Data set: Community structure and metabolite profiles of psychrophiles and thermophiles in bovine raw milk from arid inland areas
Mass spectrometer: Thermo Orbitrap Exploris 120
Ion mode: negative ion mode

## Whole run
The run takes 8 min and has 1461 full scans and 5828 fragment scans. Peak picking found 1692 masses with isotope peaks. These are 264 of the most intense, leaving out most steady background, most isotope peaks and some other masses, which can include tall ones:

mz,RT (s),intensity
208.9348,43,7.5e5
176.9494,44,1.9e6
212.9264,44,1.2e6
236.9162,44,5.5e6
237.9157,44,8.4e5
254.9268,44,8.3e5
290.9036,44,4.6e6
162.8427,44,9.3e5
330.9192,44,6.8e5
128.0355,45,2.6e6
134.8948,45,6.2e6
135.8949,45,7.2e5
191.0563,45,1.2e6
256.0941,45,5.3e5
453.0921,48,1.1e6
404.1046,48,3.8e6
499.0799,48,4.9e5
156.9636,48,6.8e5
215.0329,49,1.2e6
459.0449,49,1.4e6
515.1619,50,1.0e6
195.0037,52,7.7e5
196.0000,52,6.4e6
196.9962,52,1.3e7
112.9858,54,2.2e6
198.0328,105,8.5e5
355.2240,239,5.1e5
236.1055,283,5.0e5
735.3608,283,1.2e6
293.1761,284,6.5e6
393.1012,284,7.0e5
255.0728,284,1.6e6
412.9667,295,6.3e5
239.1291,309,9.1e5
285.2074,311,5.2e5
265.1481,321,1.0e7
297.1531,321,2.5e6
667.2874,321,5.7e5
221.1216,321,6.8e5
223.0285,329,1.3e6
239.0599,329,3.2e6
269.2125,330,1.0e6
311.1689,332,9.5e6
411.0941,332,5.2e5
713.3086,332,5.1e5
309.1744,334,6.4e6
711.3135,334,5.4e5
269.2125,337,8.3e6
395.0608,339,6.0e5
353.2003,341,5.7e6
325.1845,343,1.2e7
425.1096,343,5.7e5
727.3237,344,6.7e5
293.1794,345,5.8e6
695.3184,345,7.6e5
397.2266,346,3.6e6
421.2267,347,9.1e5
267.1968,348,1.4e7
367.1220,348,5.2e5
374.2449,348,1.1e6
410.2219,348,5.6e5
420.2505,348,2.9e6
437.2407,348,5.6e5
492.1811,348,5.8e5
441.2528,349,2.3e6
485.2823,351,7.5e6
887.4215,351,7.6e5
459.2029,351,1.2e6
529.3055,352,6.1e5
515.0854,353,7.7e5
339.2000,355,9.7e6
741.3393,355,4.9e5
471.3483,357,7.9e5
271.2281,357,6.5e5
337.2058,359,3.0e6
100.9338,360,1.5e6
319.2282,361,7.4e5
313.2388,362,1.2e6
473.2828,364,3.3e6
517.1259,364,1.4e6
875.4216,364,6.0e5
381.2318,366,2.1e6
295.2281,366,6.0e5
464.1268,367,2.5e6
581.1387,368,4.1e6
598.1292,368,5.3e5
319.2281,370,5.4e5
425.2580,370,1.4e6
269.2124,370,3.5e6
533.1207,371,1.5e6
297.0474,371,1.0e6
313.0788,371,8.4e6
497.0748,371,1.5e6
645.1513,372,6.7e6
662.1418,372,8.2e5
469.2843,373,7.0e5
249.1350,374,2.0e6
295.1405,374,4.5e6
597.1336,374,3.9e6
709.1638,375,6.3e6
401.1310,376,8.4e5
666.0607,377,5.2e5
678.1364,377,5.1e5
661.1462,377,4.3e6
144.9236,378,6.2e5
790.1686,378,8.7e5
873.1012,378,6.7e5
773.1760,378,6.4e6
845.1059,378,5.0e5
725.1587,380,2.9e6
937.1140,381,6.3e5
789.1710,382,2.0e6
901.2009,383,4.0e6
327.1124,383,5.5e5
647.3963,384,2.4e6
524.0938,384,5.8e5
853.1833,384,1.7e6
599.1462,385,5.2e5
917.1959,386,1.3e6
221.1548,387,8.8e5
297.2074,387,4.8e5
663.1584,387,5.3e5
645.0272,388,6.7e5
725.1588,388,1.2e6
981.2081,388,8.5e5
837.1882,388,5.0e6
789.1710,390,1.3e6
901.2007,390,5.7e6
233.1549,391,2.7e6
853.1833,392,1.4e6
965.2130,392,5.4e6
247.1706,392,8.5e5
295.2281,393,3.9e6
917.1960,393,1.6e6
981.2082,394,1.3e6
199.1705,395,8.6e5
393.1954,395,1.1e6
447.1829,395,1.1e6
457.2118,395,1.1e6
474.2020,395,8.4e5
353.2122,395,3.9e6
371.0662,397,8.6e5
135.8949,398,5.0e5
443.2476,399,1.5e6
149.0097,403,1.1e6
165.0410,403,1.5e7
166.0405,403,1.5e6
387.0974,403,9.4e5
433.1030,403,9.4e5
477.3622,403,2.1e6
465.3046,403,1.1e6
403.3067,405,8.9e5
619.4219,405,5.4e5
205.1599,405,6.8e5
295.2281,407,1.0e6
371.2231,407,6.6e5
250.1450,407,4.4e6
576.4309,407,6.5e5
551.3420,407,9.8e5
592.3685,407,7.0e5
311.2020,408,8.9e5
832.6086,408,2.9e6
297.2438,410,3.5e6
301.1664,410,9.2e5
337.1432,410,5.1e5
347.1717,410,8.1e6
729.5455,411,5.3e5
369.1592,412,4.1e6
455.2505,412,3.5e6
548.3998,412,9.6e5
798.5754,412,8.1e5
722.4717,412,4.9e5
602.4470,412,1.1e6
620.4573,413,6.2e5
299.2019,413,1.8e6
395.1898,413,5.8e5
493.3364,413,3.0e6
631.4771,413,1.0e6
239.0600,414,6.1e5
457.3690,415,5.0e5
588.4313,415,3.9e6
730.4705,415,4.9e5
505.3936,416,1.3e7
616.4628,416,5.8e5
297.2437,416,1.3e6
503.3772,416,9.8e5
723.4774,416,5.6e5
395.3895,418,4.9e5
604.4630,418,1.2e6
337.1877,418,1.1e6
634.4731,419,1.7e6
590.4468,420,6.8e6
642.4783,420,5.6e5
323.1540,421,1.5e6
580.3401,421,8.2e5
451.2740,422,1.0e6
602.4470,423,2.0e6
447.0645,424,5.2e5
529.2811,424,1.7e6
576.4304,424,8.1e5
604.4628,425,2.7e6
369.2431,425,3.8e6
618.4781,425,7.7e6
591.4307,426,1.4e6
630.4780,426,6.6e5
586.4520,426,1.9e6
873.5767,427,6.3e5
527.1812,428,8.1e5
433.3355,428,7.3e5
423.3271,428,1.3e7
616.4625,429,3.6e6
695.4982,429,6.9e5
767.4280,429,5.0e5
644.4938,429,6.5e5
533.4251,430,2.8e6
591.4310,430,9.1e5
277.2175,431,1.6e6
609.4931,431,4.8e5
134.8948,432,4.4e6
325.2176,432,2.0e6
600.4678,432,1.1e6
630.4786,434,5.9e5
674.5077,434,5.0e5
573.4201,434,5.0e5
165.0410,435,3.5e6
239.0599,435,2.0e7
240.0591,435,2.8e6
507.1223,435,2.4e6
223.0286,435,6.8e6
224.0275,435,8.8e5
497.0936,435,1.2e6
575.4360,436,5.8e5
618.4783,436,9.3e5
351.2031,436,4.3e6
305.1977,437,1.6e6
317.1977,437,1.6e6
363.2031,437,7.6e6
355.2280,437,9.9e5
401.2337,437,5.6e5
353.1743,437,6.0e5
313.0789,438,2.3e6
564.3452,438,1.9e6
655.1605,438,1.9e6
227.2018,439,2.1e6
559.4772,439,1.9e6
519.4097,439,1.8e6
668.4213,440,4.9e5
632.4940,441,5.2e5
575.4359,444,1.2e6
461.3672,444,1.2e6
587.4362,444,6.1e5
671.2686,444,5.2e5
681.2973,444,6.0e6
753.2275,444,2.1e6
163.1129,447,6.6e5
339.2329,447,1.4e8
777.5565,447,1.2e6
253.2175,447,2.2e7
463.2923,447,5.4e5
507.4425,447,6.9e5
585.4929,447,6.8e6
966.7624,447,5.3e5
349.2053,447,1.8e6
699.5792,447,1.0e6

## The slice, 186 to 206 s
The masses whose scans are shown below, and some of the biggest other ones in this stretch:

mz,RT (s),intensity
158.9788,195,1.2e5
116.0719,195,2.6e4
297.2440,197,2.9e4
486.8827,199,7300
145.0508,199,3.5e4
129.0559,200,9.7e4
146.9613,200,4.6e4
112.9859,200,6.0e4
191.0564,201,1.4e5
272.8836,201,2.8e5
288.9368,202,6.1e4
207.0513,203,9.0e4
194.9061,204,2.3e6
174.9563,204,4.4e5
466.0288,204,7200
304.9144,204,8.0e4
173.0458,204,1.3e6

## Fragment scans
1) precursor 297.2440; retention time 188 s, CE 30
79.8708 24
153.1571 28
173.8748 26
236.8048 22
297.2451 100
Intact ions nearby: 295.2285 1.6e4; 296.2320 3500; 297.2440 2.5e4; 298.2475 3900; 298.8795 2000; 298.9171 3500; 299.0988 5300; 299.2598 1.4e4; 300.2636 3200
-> Best ion formula, uncertain: C18H33O3-. Much of the strong signal is not assigned to this ion.

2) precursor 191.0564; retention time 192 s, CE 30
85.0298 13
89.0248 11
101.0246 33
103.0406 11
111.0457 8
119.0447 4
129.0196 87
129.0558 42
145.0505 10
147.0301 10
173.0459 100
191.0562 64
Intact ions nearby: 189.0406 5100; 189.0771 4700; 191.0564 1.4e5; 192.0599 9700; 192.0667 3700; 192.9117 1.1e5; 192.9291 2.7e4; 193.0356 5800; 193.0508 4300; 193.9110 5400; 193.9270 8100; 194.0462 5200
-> Composition C7H11O6-; not identified further. Confidence 1.00.
Peak formulas, by exact mass:
  85.0298 = C4H5O2-
  89.0248 = C3H5O3-
  101.0246 = C4H5O3-
  103.0406 = C4H7O3-
  111.0457 = C6H7O2-
  129.0196 = C5H5O4-
  129.0558 = C6H9O3-
  145.0505 = C6H9O4-
  147.0301 = C5H7O5-
  173.0459 = C7H9O5-
  191.0562 = precursor

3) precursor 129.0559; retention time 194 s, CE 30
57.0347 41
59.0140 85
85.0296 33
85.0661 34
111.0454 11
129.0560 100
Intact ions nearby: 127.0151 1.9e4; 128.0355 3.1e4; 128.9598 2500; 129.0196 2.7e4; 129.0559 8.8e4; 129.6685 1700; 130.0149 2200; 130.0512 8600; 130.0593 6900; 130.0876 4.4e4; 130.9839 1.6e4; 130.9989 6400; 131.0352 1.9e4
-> Composition C6H9O3-; not identified further. Confidence 1.00.
Peak formulas, by exact mass:
  57.0347 = C3H5O-
  59.0140 = C2H3O2-
  85.0296 = C4H5O2-
  85.0661 = C5H9O-
  111.0454 = C6H7O2-
  129.0560 = precursor

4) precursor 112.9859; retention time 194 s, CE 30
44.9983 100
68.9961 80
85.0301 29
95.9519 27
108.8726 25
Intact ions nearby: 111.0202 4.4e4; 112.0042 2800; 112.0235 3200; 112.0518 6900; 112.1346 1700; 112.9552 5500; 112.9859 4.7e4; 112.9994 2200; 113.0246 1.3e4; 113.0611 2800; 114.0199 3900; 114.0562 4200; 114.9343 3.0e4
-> Composition C2F3O2-; not identified further. Much of the strong signal is not assigned to this ion.

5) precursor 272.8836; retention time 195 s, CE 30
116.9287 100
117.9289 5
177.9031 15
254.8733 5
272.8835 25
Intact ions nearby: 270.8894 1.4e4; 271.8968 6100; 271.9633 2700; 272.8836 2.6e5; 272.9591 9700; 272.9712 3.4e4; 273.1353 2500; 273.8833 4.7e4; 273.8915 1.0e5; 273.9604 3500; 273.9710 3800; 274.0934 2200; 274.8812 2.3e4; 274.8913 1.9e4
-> Likely inorganic or metal-containing ion. Confidence 0.80.

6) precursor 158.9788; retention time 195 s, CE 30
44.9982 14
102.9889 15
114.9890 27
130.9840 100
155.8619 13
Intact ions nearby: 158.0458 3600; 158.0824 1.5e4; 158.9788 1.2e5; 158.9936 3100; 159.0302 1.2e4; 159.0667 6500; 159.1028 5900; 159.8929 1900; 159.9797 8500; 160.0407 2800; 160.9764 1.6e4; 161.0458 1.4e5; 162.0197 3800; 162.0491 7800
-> Probably not a sample metabolite as such: magnesium adduct ion, MgC3H3O6-. Confidence 0.86.

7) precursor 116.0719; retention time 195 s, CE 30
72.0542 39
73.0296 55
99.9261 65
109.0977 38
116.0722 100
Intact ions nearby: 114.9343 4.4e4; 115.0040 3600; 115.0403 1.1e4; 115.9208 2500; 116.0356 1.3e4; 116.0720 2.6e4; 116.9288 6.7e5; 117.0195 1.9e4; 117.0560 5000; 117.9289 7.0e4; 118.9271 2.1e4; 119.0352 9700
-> C5H10NO2-; most likely C5H11NO2 as [M-H]-. No structure assigned.

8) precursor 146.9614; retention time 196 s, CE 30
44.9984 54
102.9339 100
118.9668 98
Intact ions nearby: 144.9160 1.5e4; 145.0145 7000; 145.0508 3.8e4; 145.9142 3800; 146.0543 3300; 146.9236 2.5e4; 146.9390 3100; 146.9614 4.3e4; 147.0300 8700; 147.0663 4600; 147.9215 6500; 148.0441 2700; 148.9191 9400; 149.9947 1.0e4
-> Likely inorganic or metal-containing ion. A better scan would help confirm this. Confidence 0.78.

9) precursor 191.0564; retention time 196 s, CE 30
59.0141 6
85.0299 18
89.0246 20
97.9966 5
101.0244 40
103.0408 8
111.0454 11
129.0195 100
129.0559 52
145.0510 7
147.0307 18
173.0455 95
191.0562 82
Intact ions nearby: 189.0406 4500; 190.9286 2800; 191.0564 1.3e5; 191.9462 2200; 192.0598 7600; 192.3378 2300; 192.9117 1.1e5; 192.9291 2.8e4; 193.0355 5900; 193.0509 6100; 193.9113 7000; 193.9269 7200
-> Composition C7H11O6-; not identified further. Confidence 1.00.
Peak formulas, by exact mass:
  59.0141 = C2H3O2-
  85.0299 = C4H5O2-
  89.0246 = C3H5O3-
  101.0244 = C4H5O3-
  103.0408 = C4H7O3-
  111.0454 = C6H7O2-
  129.0195 = C5H5O4-
  129.0559 = C6H9O3-
  145.0510 = C6H9O4-
  147.0307 = C5H7O5-
  173.0455 = C7H9O5-
  191.0562 = precursor

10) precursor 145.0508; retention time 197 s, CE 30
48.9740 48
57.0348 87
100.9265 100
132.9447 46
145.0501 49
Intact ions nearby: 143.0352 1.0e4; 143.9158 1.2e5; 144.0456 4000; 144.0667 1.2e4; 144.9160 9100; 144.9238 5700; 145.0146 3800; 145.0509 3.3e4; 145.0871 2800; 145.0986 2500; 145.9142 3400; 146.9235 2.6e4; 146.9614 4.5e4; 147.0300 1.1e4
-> Composition C6H9O4-; not identified further. Much of the strong signal is not assigned to this ion.

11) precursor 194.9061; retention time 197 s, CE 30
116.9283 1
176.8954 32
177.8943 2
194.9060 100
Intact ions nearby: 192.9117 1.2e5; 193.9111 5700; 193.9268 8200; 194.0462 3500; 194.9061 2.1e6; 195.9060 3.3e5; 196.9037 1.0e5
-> Likely inorganic or metal-containing ion. Confidence 0.80.

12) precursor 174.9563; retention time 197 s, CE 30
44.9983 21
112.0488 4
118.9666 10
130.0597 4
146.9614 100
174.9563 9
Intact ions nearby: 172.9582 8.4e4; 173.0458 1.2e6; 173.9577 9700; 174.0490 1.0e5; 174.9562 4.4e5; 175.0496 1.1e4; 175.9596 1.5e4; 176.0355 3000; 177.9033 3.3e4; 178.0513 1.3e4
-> Likely inorganic or metal-containing ion. Confidence 0.80.

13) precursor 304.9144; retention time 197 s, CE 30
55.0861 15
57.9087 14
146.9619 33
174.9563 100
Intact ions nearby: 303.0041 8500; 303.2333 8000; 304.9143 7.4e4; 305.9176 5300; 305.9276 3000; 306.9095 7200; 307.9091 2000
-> Likely inorganic or metal-containing ion. Confidence 0.65.

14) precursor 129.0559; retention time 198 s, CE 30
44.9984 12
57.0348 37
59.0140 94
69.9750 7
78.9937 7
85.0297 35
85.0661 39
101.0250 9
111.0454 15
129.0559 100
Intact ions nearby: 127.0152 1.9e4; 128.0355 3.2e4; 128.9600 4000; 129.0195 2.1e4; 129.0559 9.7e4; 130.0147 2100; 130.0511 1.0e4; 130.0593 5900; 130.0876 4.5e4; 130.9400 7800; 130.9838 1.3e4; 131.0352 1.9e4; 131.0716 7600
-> Composition C6H9O3-; not identified further. Confidence 1.00.
Peak formulas, by exact mass:
  44.9984 = CHO2-
  57.0348 = C3H5O-
  59.0140 = C2H3O2-
  85.0297 = C4H5O2-
  85.0661 = C5H9O-
  101.0250 = C4H5O3-
  111.0454 = C6H7O2-
  129.0559 = precursor

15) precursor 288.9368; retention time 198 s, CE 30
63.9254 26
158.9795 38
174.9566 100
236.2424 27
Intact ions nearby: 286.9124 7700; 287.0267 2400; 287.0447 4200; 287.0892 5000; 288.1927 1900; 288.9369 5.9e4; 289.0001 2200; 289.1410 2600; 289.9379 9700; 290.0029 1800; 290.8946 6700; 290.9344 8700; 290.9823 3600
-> Likely inorganic or metal-containing ion. Confidence 0.65.

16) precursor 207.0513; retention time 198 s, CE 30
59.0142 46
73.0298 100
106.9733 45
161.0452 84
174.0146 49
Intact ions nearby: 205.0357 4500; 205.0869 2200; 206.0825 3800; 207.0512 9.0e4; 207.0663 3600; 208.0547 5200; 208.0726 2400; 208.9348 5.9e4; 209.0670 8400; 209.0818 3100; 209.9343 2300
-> Composition C7H11O7-; not identified further. Confidence 0.99.
Peak formulas, by exact mass:
  59.0142 = C2H3O2-
  73.0298 = C3H5O2-
  161.0452 = C6H9O5-

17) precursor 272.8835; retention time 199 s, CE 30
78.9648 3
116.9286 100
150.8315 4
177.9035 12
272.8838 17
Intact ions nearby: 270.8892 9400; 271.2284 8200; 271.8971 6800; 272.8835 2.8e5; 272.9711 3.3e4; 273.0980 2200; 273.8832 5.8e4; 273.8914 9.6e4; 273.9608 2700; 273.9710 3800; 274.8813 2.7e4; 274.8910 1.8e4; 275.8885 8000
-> Likely inorganic or metal-containing ion. Confidence 0.65.

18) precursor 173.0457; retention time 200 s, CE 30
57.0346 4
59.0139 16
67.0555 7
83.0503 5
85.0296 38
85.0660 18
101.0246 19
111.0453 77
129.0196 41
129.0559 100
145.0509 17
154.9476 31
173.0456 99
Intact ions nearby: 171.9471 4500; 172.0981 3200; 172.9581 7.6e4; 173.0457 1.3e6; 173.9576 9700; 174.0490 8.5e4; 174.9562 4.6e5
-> Composition C7H9O5-; not identified further. Confidence 1.00.
Peak formulas, by exact mass:
  57.0346 = C3H5O-
  59.0139 = C2H3O2-
  67.0555 = C5H7-
  83.0503 = C5H7O-
  85.0296 = C4H5O2-
  85.0660 = C5H9O-
  101.0246 = C4H5O3-
  111.0453 = C6H7O2-
  129.0196 = C5H5O4-
  129.0559 = C6H9O3-
  145.0509 = C6H9O4-
  173.0456 = precursor

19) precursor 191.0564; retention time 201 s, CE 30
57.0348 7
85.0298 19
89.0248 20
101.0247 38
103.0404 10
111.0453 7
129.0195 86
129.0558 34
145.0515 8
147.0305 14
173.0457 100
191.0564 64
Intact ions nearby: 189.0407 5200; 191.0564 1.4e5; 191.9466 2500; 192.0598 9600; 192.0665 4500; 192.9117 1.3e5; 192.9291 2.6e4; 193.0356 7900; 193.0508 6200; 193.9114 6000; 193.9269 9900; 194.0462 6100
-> Composition C7H11O6-; not identified further. Confidence 1.00.
Peak formulas, by exact mass:
  57.0348 = C3H5O-
  85.0298 = C4H5O2-
  89.0248 = C3H5O3-
  101.0247 = C4H5O3-
  103.0404 = C4H7O3-
  111.0453 = C6H7O2-
  129.0195 = C5H5O4-
  129.0558 = C6H9O3-
  145.0515 = C6H9O4-
  147.0305 = C5H7O5-
  173.0457 = C7H9O5-
  191.0564 = precursor

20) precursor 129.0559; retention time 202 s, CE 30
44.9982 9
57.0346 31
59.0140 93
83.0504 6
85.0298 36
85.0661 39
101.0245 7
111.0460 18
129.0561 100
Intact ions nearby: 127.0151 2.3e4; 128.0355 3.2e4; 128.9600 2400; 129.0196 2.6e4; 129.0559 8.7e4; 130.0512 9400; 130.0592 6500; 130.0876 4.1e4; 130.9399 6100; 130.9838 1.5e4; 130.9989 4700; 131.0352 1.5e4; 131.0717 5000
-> Composition C6H9O3-; not identified further. Confidence 1.00.
Peak formulas, by exact mass:
  44.9982 = CHO2-
  57.0346 = C3H5O-
  59.0140 = C2H3O2-
  83.0504 = C5H7O-
  85.0298 = C4H5O2-
  85.0661 = C5H9O-
  101.0245 = C4H5O3-
  111.0460 = C6H7O2-
  129.0561 = precursor

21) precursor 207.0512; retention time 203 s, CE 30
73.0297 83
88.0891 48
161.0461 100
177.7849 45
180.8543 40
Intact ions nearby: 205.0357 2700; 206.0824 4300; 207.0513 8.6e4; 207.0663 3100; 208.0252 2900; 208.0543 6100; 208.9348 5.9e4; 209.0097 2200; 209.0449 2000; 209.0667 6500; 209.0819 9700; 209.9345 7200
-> Composition C7H11O7-; not identified further. Confidence 1.00.
Peak formulas, by exact mass:
  73.0297 = C3H5O2-
  161.0461 = C6H9O5-

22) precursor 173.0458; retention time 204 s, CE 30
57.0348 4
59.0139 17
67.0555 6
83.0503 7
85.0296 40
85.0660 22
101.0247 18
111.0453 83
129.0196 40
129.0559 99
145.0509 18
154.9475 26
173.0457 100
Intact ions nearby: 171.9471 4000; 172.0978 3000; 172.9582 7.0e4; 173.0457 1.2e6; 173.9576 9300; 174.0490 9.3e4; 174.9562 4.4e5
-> Composition C7H9O5-; not identified further. Confidence 1.00.
Peak formulas, by exact mass:
  57.0348 = C3H5O-
  59.0139 = C2H3O2-
  67.0555 = C5H7-
  83.0503 = C5H7O-
  85.0296 = C4H5O2-
  85.0660 = C5H9O-
  101.0247 = C4H5O3-
  111.0453 = C6H7O2-
  129.0196 = C5H5O4-
  129.0559 = C6H9O3-
  145.0509 = C6H9O4-
  173.0457 = precursor

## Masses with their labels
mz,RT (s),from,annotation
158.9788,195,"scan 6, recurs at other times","probably a magnesium adduct ion (perhaps background, or a peak's tail)"
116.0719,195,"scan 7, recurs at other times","probably C5H11NO2 [M-H]- (perhaps background, or a peak's tail)"
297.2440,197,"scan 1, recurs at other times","tentatively C18H33O3- (the spectrum may be mixed) (perhaps background, or a peak's tail)"
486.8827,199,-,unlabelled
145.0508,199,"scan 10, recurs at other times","probably C6H9O4- (the spectrum may be mixed) (perhaps background, or a peak's tail)"
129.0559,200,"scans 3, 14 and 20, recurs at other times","C6H9O3- (perhaps background, or a peak's tail)"
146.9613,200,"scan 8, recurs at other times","probably an inorganic or metal-containing ion (perhaps background, or a peak's tail)"
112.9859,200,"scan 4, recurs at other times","probably C2F3O2- (the spectrum may be mixed) (perhaps background, or a peak's tail)"
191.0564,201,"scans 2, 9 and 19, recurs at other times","C7H11O6- (perhaps background, or a peak's tail)"
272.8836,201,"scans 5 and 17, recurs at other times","probably an inorganic or metal-containing ion (perhaps background, or a peak's tail)"
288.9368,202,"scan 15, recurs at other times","probably an inorganic or metal-containing ion (perhaps background, or a peak's tail)"
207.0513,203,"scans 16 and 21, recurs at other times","C7H11O7- (perhaps background, or a peak's tail)"
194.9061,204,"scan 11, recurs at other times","probably an inorganic or metal-containing ion (perhaps background, or a peak's tail)"
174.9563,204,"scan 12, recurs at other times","probably an inorganic or metal-containing ion (perhaps background, or a peak's tail)"
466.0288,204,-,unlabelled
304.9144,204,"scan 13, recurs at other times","probably an inorganic or metal-containing ion (perhaps background, or a peak's tail)"
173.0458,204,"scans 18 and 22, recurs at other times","C7H9O5- (perhaps background, or a peak's tail)"